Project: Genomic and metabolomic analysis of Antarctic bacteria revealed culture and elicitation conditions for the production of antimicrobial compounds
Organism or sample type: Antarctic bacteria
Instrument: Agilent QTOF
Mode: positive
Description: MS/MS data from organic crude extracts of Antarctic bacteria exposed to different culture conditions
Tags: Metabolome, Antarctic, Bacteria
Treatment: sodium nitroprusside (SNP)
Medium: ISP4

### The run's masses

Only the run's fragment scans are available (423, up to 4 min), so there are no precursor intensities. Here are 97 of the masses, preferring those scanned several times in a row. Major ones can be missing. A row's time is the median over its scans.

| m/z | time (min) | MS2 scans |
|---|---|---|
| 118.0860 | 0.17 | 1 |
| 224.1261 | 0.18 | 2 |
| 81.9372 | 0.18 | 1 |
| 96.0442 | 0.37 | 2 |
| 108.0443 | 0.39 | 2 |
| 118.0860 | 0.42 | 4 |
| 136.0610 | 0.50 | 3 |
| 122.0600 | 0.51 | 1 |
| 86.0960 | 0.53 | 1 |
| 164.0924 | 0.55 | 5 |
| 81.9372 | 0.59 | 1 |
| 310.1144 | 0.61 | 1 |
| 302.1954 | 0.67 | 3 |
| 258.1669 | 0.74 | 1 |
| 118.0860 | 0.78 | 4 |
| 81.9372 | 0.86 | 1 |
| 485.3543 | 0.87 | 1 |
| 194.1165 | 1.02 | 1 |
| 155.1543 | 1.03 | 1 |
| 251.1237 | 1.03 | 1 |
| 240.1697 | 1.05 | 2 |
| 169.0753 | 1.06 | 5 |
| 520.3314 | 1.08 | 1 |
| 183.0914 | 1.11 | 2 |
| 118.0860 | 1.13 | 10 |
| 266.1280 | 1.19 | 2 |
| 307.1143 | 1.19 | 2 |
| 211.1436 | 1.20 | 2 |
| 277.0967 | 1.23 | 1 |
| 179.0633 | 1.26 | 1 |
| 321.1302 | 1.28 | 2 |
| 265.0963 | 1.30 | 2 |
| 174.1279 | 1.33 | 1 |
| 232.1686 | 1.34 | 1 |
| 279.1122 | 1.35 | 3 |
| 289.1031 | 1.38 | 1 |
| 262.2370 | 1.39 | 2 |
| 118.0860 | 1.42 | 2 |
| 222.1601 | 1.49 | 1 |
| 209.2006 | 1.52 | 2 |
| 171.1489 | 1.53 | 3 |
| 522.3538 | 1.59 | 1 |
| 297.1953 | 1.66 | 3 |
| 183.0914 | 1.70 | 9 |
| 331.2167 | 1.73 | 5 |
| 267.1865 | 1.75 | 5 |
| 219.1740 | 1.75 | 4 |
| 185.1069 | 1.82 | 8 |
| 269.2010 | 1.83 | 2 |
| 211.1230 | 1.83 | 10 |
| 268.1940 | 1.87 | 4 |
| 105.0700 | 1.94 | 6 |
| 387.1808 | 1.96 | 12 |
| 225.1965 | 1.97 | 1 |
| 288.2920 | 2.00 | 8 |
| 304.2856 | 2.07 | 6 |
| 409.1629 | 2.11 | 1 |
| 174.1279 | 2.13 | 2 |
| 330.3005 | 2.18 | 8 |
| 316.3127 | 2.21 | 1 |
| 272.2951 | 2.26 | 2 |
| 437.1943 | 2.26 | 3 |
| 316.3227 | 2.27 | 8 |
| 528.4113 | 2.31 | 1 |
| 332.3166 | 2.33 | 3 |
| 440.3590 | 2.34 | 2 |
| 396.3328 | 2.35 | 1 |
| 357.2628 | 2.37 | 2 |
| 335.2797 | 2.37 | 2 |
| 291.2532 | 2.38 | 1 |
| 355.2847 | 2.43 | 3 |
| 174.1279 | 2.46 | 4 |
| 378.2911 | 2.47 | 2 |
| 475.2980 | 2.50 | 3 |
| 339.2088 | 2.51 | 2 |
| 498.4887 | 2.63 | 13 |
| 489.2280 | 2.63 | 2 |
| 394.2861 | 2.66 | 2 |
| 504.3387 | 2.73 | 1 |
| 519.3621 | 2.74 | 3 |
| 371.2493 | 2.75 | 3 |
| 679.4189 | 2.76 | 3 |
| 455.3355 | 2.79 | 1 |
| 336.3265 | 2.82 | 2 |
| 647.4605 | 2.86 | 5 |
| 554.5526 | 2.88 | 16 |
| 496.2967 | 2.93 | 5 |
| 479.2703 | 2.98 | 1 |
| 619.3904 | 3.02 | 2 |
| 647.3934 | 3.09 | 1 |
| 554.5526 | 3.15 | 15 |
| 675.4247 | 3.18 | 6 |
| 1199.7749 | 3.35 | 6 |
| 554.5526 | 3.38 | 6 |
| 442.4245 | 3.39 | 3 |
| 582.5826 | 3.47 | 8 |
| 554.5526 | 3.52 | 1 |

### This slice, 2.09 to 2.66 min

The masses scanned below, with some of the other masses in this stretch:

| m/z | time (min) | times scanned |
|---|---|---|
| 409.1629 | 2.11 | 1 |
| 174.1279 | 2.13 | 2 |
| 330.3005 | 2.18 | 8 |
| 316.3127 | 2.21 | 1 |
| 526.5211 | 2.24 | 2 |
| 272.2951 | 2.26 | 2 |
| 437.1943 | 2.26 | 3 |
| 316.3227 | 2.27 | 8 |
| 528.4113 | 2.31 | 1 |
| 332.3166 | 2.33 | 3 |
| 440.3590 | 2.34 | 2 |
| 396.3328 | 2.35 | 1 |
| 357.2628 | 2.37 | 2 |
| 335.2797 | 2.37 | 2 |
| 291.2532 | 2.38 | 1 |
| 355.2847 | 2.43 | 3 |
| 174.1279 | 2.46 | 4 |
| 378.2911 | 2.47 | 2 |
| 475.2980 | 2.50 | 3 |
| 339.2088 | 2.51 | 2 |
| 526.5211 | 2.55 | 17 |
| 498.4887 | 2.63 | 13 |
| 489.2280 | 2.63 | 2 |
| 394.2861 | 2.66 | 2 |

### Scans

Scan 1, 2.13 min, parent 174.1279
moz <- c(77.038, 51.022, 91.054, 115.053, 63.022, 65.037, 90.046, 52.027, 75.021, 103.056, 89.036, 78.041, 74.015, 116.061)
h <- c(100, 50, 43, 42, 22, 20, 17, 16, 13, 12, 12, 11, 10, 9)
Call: Composition C12H16N+; not identified further.
Peak assignments:
51.022 = C4H3+
63.022 = C5H3+
65.037 = C5H5+
77.038 = C6H5+
91.054 = C7H7+
115.053 = C9H7+

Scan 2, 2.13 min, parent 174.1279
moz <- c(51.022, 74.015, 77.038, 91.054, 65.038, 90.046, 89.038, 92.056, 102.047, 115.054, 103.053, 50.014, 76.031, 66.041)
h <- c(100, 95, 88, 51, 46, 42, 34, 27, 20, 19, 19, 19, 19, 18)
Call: Composition C12H16N+; not identified further.
Peak assignments:
51.022 = C4H3+
65.038 = C5H5+
77.038 = C6H5+
89.038 = C7H5+
91.054 = C7H7+
103.053 = C8H7+
115.054 = C9H7+

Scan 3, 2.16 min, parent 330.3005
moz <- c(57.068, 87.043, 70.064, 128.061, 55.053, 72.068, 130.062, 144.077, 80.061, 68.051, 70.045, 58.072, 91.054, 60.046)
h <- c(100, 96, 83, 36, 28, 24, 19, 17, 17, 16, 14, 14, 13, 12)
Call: Composition C19H40NO3+; not identified further.
Peak assignments:
55.053 = C4H7+
57.068 = C4H9+
70.064 = C4H8N+
87.043 = C4H7O2+
91.054 = C7H7+

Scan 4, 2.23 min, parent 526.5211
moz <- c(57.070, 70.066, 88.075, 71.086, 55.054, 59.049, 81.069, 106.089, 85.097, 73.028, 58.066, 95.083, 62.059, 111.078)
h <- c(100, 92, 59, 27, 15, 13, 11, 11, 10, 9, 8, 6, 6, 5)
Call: Composition C33H68NO3+; not identified further.
Peak assignments:
55.054 = C4H7+
57.070 = C4H9+
59.049 = C3H7O+
71.086 = C5H11+
73.028 = C3H5O2+
81.069 = C6H9+

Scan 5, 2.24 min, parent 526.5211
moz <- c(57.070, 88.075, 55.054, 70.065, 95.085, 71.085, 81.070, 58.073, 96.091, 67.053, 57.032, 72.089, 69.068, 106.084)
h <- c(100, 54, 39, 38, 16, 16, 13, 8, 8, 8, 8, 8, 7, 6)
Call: Composition C33H68NO3+; not identified further.
Peak assignments:
55.054 = C4H7+
57.032 = C3H5O+
57.070 = C4H9+
67.053 = C5H7+
71.085 = C5H11+
81.070 = C6H9+
95.085 = C7H11+

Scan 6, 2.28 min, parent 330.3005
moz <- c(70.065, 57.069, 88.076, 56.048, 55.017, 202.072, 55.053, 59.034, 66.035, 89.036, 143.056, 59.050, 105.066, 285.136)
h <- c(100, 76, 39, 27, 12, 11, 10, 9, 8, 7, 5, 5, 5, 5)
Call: Composition C19H40NO3+; not identified further.
Peak assignments:
55.017 = C3H3O+
55.053 = C4H7+
56.048 = C3H6N+
57.069 = C4H9+
59.050 = C3H7O+
66.035 = C4H4N+
70.065 = C4H8N+
88.076 = C4H10NO+

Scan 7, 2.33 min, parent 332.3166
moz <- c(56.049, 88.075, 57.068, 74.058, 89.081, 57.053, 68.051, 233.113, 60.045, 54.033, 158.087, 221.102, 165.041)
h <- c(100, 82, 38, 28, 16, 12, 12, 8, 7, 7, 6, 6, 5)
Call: Composition C19H42NO3+; not identified further. Likely class: Organonitrogen compounds.
Peak assignments:
54.033 = C3H4N+
56.049 = C3H6N+
57.068 = C4H9+
60.045 = C2H6NO+
74.058 = C3H8NO+
88.075 = C4H10NO+
Ranked candidates for C19H41NO3 [M+H]+:
CCCCCCCCCCCCCCC[N+]([O-])(CCO)CCO (in silico) 0.13
2-[3-dodecoxypropyl(2-hydroxyethyl)amino]ethanol, CCCCCCCCCCCCOCCCN(CCO)CCO 0.04
CCCCCCCCCCCCCCOCN(CCO)CCO (in silico) 0.03
none of these 0.80

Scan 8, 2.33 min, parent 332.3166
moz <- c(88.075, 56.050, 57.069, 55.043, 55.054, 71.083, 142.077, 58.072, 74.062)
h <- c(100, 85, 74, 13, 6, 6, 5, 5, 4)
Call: Composition C19H42NO3+; not identified further. Likely class: Organonitrogen compounds.
Peak assignments:
55.054 = C4H7+
56.050 = C3H6N+
57.069 = C4H9+
88.075 = C4H10NO+
Ranked candidates for C19H41NO3 [M+H]+:
CCCCCCCCCCCCCCC[N+]([O-])(CCO)CCO (in silico) 0.13
2-[3-dodecoxypropyl(2-hydroxyethyl)amino]ethanol, CCCCCCCCCCCCOCCCN(CCO)CCO 0.04
CCCCCCCCCCCCCCOCN(CCO)CCO (in silico) 0.03
none of these 0.80

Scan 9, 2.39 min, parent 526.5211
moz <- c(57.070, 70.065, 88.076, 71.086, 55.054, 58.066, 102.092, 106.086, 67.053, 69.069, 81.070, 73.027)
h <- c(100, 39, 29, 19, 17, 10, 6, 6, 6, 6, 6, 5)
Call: Composition C33H68NO3+; not identified further.
Peak assignments:
55.054 = C4H7+
57.070 = C4H9+
67.053 = C5H7+
69.069 = C5H9+
71.086 = C5H11+
73.027 = C3H5O2+
81.070 = C6H9+

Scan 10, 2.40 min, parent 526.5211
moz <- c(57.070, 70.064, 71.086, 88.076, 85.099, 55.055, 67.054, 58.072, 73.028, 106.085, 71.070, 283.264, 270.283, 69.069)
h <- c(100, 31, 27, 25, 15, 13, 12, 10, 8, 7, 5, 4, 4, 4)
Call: Composition C33H68NO3+; not identified further.
Peak assignments:
55.055 = C4H7+
57.070 = C4H9+
67.054 = C5H7+
69.069 = C5H9+
71.086 = C5H11+
73.028 = C3H5O2+
85.099 = C6H13+
283.264 = C18H35O2+

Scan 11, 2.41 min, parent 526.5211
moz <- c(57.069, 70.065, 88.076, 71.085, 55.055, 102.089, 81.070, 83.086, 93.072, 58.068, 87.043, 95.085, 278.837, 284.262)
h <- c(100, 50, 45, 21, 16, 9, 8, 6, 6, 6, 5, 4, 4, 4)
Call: Composition C33H68NO3+; not identified further.
Peak assignments:
55.055 = C4H7+
57.069 = C4H9+
71.085 = C5H11+
81.070 = C6H9+
83.086 = C6H11+
87.043 = C4H7O2+
95.085 = C7H11+

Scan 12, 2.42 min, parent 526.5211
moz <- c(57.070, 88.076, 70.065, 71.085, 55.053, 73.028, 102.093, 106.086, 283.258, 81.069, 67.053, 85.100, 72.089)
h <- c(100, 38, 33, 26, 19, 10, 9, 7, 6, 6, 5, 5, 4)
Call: Composition C33H68NO3+; not identified further.
Peak assignments:
55.053 = C4H7+
57.070 = C4H9+
67.053 = C5H7+
71.085 = C5H11+
73.028 = C3H5O2+
81.069 = C6H9+
85.100 = C6H13+

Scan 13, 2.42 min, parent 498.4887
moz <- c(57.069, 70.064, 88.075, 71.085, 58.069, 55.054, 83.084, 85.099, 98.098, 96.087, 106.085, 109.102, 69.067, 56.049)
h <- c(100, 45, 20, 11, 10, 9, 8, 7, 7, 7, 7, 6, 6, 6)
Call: Composition C31H64NO3+; not identified further.
Peak assignments:
55.054 = C4H7+
57.069 = C4H9+
71.085 = C5H11+
83.084 = C6H11+
85.099 = C6H13+
109.102 = C8H13+

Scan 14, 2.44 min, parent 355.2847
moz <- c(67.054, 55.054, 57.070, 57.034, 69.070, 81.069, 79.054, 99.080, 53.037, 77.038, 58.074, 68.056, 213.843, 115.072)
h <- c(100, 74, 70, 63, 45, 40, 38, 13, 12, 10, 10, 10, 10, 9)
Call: Composition C21H39O4+; not identified further.
Peak assignments:
53.037 = C4H5+
55.054 = C4H7+
57.034 = C3H5O+
57.070 = C4H9+
67.054 = C5H7+
69.070 = C5H9+
77.038 = C6H5+
79.054 = C6H7+
81.069 = C6H9+
99.080 = C6H11O+

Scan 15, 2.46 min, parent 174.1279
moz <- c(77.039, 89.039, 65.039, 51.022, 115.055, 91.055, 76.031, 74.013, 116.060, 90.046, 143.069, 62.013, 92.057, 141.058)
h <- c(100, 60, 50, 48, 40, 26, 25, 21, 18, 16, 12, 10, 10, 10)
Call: Composition C12H16N+; not identified further.
Peak assignments:
51.022 = C4H3+
65.039 = C5H5+
77.039 = C6H5+
89.039 = C7H5+
91.055 = C7H7+
115.055 = C9H7+

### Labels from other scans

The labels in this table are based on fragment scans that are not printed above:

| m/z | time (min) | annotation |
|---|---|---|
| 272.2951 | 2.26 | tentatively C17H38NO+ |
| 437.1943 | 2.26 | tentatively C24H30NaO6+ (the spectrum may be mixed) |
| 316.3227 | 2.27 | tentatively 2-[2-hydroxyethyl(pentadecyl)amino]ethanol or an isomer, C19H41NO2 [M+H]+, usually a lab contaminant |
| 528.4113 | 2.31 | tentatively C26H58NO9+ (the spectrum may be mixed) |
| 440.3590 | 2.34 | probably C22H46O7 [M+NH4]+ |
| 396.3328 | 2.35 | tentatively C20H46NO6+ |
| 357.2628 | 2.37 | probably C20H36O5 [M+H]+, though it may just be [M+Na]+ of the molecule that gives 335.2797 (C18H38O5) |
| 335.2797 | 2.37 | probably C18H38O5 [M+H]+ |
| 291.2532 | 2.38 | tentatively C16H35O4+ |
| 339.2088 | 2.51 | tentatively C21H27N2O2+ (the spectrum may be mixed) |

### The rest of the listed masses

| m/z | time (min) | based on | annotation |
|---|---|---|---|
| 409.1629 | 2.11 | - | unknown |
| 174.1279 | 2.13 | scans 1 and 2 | C12H16N+ |
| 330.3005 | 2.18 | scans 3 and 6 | C19H40NO3+ |
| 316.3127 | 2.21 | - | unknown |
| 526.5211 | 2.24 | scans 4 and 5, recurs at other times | C33H68NO3+ (perhaps background, or a peak's tail) |
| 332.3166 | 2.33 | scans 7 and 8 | C19H42NO3+ |
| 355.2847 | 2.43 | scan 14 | C21H39O4+ |
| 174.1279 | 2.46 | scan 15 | C12H16N+ |
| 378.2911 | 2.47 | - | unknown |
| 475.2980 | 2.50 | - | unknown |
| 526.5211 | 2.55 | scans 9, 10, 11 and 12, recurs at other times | C33H68NO3+ (perhaps background, or a peak's tail) |
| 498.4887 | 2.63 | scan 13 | C31H64NO3+ |
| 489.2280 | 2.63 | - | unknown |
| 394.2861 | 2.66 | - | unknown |